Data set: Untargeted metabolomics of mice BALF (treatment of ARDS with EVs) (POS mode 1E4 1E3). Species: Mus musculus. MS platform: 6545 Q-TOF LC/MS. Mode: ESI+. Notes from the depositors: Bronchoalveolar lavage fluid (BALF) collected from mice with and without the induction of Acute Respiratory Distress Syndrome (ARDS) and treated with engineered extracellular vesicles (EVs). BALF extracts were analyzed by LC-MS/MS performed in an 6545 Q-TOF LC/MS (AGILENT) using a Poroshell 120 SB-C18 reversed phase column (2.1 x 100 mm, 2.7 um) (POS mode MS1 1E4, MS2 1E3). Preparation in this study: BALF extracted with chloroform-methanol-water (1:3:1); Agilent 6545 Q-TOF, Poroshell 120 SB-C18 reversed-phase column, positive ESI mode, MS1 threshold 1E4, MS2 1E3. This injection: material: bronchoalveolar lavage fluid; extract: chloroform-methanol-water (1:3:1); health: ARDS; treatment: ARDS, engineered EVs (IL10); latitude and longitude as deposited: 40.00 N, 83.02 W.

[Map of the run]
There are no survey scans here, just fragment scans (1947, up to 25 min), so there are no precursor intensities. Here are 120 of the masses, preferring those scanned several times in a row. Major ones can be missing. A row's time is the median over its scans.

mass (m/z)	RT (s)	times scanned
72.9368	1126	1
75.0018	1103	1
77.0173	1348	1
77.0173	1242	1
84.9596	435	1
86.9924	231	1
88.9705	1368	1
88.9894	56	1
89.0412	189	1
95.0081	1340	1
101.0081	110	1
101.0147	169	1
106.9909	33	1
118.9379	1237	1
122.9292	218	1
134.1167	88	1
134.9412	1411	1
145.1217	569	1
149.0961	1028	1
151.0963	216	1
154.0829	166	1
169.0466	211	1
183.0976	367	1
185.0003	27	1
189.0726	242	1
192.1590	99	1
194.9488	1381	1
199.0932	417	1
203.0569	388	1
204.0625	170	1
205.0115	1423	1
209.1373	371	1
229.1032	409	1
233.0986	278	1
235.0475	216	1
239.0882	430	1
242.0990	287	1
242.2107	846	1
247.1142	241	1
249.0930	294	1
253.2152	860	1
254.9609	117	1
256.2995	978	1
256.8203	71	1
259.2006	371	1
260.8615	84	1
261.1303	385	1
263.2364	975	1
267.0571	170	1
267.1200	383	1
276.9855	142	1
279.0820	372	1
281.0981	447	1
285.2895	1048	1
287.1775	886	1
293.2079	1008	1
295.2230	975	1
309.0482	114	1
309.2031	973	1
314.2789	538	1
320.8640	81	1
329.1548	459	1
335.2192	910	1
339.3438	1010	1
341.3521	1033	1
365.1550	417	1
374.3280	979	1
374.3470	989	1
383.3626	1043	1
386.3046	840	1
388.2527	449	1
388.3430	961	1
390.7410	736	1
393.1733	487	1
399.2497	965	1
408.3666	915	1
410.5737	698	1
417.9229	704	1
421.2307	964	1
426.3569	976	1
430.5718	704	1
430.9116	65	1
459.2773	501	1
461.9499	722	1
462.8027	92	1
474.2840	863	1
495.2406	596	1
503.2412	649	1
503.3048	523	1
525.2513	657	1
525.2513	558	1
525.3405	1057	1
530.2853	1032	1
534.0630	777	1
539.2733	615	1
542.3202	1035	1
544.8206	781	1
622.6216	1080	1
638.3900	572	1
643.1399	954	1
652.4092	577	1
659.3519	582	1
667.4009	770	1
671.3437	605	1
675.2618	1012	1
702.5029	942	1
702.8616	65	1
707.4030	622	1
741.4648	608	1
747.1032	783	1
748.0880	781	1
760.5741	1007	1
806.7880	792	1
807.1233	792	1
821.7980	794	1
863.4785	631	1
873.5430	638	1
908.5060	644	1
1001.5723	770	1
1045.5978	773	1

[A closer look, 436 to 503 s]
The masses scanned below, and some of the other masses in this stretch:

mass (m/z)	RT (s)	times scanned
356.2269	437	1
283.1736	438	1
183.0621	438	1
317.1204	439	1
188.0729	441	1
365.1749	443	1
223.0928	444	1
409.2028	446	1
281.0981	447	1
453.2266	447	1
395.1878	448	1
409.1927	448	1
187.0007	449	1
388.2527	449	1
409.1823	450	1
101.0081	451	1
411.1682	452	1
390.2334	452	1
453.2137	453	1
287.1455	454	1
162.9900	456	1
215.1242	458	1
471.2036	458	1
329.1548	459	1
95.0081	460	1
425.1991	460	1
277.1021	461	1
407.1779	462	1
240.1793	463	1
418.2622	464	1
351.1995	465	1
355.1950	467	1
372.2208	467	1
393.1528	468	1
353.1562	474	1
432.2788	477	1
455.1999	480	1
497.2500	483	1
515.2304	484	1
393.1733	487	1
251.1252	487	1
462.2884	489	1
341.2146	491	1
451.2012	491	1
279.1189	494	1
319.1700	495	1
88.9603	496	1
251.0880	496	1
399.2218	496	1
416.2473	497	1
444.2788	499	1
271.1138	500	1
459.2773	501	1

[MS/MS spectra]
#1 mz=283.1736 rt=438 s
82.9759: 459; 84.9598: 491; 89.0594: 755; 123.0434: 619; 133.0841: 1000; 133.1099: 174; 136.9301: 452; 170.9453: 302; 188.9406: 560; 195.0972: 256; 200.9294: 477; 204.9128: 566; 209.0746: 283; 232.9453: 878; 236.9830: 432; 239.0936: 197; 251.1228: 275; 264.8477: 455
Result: Tentative composition C12H27O7+. Some main peaks are unassigned, so the spectrum may be mixed.

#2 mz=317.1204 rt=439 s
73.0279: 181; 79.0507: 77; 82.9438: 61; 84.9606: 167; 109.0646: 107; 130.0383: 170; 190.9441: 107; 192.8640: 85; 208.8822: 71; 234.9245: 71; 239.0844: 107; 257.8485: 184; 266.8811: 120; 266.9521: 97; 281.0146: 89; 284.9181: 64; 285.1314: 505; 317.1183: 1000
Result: Not annotated.

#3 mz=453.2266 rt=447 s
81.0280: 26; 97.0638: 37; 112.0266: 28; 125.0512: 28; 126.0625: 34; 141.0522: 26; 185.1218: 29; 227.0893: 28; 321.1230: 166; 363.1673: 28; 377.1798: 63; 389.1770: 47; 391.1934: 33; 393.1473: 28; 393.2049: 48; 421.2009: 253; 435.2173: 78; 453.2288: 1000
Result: Losses from the precursor: CH4O to 421.2009, C2H4O2 to 393.2049.

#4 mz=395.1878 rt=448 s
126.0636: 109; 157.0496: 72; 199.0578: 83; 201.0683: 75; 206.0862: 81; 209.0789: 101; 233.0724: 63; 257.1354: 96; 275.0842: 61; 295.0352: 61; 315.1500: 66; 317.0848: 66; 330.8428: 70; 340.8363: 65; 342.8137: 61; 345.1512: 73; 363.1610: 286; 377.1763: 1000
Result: Losses from the precursor: H2O to 377.1763, CH4O to 363.1610.

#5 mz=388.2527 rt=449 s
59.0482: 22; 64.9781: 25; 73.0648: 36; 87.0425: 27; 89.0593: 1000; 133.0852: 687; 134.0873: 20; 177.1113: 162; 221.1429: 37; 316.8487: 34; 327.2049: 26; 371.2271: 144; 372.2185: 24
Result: [M+NH4]+ of C16H34O9, probably Octaethylene glycol, OCCOCCOCCOCCOCCOCCOCCOCCO. Estimated probability 0.89.
Peak assignments: 371.2271 C16H35O9+ (loss of NH3) | 177.1113 C8H17O4+ (*CCOCCOCCOCCO) | 133.0852 C6H13O3+ (*CCOCCOCCO) | 89.0593 C4H9O2+ (*CCOCCO)
Possible structures for C16H34O9 [M+NH4]+ (probability): 0.89 Octaethylene glycol, OCCOCCOCCOCCOCCOCCOCCOCCO | 0.11 none of these

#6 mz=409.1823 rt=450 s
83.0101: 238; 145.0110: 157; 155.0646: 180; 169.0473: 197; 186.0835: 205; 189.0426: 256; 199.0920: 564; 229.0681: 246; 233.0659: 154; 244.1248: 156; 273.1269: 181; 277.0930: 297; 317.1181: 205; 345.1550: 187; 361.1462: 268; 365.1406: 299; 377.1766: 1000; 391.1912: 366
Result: Elutes with scan 5, and together they fit one molecule, C16H34O9, as [M+NH4]+ there and [M+K]+ here. That would make the ion C16H34KO9+.

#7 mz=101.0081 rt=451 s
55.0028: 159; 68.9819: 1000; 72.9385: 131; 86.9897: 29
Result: Likely inorganic or metal-containing ion. Estimated probability 0.80.

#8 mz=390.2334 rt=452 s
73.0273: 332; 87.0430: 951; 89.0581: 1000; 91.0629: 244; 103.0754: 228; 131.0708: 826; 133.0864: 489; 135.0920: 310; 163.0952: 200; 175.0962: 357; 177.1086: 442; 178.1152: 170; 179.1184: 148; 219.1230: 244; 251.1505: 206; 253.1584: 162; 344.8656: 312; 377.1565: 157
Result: Not annotated.

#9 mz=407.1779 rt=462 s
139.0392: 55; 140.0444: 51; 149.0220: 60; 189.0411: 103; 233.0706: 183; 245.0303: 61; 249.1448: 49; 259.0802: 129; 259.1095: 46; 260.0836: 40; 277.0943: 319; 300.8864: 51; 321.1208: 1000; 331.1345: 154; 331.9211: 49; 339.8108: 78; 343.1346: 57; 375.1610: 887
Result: Not annotated.

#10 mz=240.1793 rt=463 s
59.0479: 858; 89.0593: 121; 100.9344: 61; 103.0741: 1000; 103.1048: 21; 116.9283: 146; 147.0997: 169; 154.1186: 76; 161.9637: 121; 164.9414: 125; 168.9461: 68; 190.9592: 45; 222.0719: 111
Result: [M+NH4]+ of C10H22O5, probably Tetraglyme, COCCOCCOCCOCCOC. Estimated probability 0.89. Class: Organooxygen compounds. This scan alone may not settle the call.
Peak assignments: 103.0741 C5H11O2+ (*CCOCCOC) | 89.0593 C4H9O2+ (*COCCOC) | 59.0479 C3H7O+
Possible structures for C10H22O5 [M+NH4]+ (probability): 0.89 Tetraglyme, COCCOCCOCCOCCOC | 0.11 none of these

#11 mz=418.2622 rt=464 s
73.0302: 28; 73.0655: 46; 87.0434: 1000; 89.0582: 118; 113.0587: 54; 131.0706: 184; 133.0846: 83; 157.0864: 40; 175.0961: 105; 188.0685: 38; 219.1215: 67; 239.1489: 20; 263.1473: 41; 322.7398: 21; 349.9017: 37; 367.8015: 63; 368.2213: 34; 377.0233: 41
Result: Likely formula C17H36O10 ([M+NH4]+, ion C17H40NO10+). Estimated probability 0.75.
Peak assignments: 219.1215 C10H19O5+ | 175.0961 C8H15O4+ | 133.0846 C6H13O3+ | 131.0706 C6H11O3+ | 113.0587 C6H9O2+ | 87.0434 C4H7O2+
Possible structures for C17H36O10 [M+NH4]+ (probability): 0.17 COC(O)COCCOCCOCCOCCOCCOCCOCCO | 0.83 none of these

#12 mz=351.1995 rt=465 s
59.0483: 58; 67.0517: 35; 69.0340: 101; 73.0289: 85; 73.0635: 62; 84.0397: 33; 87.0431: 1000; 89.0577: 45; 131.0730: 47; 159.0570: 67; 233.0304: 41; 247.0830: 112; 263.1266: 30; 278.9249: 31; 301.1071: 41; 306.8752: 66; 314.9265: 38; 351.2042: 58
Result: Ranked ion formulas (unconfirmed): C16H31O8+ 0.44.

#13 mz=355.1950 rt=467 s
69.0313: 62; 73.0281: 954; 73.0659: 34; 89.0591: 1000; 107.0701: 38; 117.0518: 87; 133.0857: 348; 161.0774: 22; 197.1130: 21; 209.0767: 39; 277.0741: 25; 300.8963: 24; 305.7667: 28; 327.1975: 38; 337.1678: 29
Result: Likely formula C15H30O9 ([M+H]+, ion C15H31O9+). Estimated probability 0.97.
Peak assignments: 133.0857 C6H13O3+ | 89.0591 C4H9O2+ | 73.0281 C3H5O2+
Possible structures for C15H30O9 [M+H]+ (probability): 0.22 O=COCCOCCOCCOCCOCCOCCOCCO (in silico) | 0.78 none of these

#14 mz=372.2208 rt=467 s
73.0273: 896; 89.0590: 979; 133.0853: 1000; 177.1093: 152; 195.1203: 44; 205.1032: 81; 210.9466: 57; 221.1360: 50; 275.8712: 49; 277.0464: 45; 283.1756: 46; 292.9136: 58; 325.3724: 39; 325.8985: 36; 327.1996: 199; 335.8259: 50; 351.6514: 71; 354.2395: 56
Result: Appears at about the same time as scan 13, and the two masses fit one molecule, C15H30O9, as [M+H]+ there and [M+NH4]+ here. The ion is then C15H34NO9+.
Peak assignments: 327.1996 C14H31O8+ (loss of CH3NO) | 221.1360 C10H21O5+ | 133.0853 C6H13O3+ | 89.0590 C4H9O2+ | 73.0273 C3H5O2+
Possible structures for C15H30O9 [M+NH4]+ (probability): 0.22 O=COCCOCCOCCOCCOCCOCCOCCO (in silico) | 0.05 O=C(O)CCOCCOCCOCCOCCOCCOCCO | 0.73 none of these

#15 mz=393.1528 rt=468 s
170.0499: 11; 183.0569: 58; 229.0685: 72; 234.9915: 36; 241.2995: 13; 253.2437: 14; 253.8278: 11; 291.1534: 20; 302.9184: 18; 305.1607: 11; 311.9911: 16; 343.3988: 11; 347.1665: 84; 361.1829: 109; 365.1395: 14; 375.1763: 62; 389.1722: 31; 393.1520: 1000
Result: Elutes with scan 13, and the two masses fit one molecule, C15H30O9, as [M+H]+ there and [M+K]+ here. That would make the ion C15H30KO9+.

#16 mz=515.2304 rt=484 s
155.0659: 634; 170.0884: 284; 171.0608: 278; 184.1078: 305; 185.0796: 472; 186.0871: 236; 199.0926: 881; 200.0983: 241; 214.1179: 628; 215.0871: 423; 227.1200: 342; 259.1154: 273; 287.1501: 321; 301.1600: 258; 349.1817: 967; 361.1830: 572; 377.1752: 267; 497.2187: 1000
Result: Losses from the precursor: H2O to 497.2187.

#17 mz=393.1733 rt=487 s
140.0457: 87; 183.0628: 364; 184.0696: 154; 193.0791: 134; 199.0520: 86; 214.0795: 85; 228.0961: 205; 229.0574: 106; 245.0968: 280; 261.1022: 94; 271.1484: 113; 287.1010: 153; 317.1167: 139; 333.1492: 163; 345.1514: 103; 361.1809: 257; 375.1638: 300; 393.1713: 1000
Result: Ranked ion formulas (unconfirmed): C16H26N4NaO6+ 0.15.

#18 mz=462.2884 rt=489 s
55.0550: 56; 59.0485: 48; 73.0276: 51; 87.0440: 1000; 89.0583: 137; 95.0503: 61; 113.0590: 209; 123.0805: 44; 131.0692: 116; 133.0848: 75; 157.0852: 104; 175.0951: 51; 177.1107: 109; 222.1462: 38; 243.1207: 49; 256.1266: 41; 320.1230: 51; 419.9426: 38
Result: Likely formula C19H40O11 ([M+NH4]+, ion C19H44NO11+). Estimated probability 0.72.
Peak assignments: 243.1207 C12H19O5+ | 177.1107 C8H17O4+ | 175.0951 C8H15O4+ | 157.0852 C8H13O3+ | 133.0848 C6H13O3+ | 131.0692 C6H11O3+ | 123.0805 C8H11O+ | 113.0590 C6H9O2+ | 89.0583 C4H9O2+ | 87.0440 C4H7O2+ | 73.0276 C3H5O2+ | 59.0485 C3H7O+
Possible structures for C19H40O11 [M+NH4]+ (probability): 0.18 COC(O)COCCOCCOCCOCCOCCOCCOCCOCCO | 0.05 OCCOCCOCCOCCOCCOCCOCCOCCOCCOCO | 0.77 none of these

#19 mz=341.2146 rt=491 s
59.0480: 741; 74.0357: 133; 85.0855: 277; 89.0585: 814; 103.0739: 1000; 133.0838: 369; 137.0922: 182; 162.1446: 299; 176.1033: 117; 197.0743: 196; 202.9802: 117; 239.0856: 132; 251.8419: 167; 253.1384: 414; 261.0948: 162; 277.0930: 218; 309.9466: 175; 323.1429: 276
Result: Tentative composition C15H33O8+.

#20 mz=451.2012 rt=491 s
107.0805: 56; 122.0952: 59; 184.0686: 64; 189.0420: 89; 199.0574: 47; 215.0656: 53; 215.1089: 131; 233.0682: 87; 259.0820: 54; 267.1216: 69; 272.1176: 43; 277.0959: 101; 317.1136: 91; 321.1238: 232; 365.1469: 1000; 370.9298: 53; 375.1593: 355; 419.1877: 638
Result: Unassigned.

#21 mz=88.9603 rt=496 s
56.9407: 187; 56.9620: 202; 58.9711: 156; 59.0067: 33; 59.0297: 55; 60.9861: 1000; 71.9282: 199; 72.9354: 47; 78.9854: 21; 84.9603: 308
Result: Likely inorganic or metal-containing ion. Estimated probability 0.80.

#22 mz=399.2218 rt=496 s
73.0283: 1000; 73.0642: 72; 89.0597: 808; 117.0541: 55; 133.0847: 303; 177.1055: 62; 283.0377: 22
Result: Likely formula C17H34O10 ([M+H]+, ion C17H35O10+). Estimated probability 0.92.
Peak assignments: 133.0847 C6H13O3+ | 117.0541 C5H9O3+ | 89.0597 C4H9O2+ | 73.0642 C4H9O+ | 73.0283 C3H5O2+
Possible structures for C17H34O10 [M+H]+ (probability): 0.17 O=COCCOCCOCCOCCOCCOCCOCCOCCO (in silico) | 0.15 O=C(O)CCOCCOCCOCCOCCOCCOCCOCCO | 0.68 none of these

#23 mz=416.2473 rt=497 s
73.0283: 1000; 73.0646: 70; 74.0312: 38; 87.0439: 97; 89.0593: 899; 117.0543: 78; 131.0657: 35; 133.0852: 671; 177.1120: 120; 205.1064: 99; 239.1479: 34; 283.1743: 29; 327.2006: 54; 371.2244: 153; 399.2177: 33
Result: Comes out with scan 22, and the two masses fit one molecule, C17H34O10, as [M+H]+ there and [M+NH4]+ here. The ion is then C17H38NO10+.
Peak assignments: 371.2244 C16H35O9+ (loss of CH3NO) | 327.2006 C14H31O8+ (loss of C3H7NO2) | 205.1064 C9H17O5+ | 177.1120 C8H17O4+ | 133.0852 C6H13O3+ | 117.0543 C5H9O3+ | 89.0593 C4H9O2+ | 87.0439 C4H7O2+ | 73.0646 C4H9O+ | 73.0283 C3H5O2+
Possible structures for C17H34O10 [M+NH4]+ (probability): 0.21 O=COCCOCCOCCOCCOCCOCCOCCOCCO (in silico) | 0.79 none of these

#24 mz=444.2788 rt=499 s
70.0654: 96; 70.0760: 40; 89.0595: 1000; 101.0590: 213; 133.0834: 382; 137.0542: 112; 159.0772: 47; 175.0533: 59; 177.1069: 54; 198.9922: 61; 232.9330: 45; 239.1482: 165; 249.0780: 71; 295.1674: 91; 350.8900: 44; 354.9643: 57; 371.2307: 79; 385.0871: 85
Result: Tentative composition C19H42NO10+. Estimated probability 0.57.
Peak assignments: 239.1482 C10H23O6+ | 101.0590 C5H9O2+ | 89.0595 C4H9O2+ | 70.0654 C4H8N+

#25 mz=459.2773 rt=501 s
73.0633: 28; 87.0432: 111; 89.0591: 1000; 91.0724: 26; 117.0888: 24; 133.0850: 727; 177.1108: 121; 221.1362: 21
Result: [M+H]+ of C20H42O11: decaethylene glycol, OCCOCCOCCOCCOCCOCCOCCOCCOCCOCCO. Estimated probability 0.91.
Peak assignments: 177.1108 C8H17O4+ (*CCOCCOCCOCCO) | 133.0850 C6H13O3+ (*CCOCCOCCO) | 89.0591 C4H9O2+ (*CCOCCO) | 87.0432 C4H7O2+
Possible structures for C20H42O11 [M+H]+ (probability): 0.91 decaethylene glycol, OCCOCCOCCOCCOCCOCCOCCOCCOCCOCCO | 0.09 none of these

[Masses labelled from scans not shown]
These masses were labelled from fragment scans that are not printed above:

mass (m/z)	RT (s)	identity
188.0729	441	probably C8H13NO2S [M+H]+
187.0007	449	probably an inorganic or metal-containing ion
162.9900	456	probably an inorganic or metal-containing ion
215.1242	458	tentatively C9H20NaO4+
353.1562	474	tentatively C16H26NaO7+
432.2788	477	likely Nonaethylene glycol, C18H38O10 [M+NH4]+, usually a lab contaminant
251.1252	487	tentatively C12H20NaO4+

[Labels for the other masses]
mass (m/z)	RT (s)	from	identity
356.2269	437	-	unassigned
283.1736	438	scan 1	tentatively C12H27O7+ (the spectrum may be mixed)
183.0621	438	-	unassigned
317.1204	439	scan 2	unassigned
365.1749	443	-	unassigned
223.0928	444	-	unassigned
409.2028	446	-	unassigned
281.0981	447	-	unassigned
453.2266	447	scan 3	unassigned
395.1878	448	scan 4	unassigned
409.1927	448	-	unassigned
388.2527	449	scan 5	likely Octaethylene glycol, C16H34O9 [M+NH4]+, usually a lab contaminant
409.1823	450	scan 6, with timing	probably [M+K]+ of the molecule that gives 388.2527 (likely Octaethylene glycol), usually a lab contaminant
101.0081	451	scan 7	probably an inorganic or metal-containing ion
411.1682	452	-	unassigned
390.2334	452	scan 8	unassigned
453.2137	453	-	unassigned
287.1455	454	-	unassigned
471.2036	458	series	likely a PEG-type polymer or detergent, one of a series with steps of C2H4O
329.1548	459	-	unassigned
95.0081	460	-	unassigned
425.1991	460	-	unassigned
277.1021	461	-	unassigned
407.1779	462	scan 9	unassigned
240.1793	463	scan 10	likely Tetraglyme, C10H22O5 [M+NH4]+, usually a lab contaminant
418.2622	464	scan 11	probably C17H36O10 [M+NH4]+
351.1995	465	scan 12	unassigned
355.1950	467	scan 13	probably C15H30O9 [M+H]+
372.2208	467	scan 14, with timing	probably [M+NH4]+ of the molecule that gives 355.1950 (C15H30O9)
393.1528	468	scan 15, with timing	probably [M+K]+ of the molecule that gives 355.1950 (C15H30O9)
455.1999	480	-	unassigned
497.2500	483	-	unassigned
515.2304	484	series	likely a PEG-type polymer or detergent, one of a series with steps of C2H4O
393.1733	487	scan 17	unassigned
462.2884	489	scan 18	probably C19H40O11 [M+NH4]+
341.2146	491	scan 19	tentatively C15H33O8+
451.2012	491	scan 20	unassigned
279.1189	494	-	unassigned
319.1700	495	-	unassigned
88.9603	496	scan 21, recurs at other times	probably an inorganic or metal-containing ion (perhaps background, or a peak's tail)
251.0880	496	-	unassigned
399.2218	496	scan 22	probably C17H34O10 [M+H]+
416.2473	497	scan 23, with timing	probably [M+NH4]+ of the molecule that gives 399.2218 (C17H34O10)
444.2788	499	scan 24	tentatively C19H42NO10+
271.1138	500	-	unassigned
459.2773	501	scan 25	decaethylene glycol, C20H42O11 [M+H]+, usually a lab contaminant

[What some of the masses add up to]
- At 449 s, 2 masses probably come from one molecule, likely Octaethylene glycol (C16H34O9), usually a lab contaminant: 388.2527 [M+NH4]+ and 409.1823 [M+K]+.
- At 467 s, 3 masses probably come from one molecule, C15H30O9: 355.1950 [M+H]+, 372.2208 [M+NH4]+ and 393.1528 [M+K]+.
- At 496 s, 2 masses probably come from one molecule, C17H34O10: 399.2218 [M+H]+ and 416.2473 [M+NH4]+.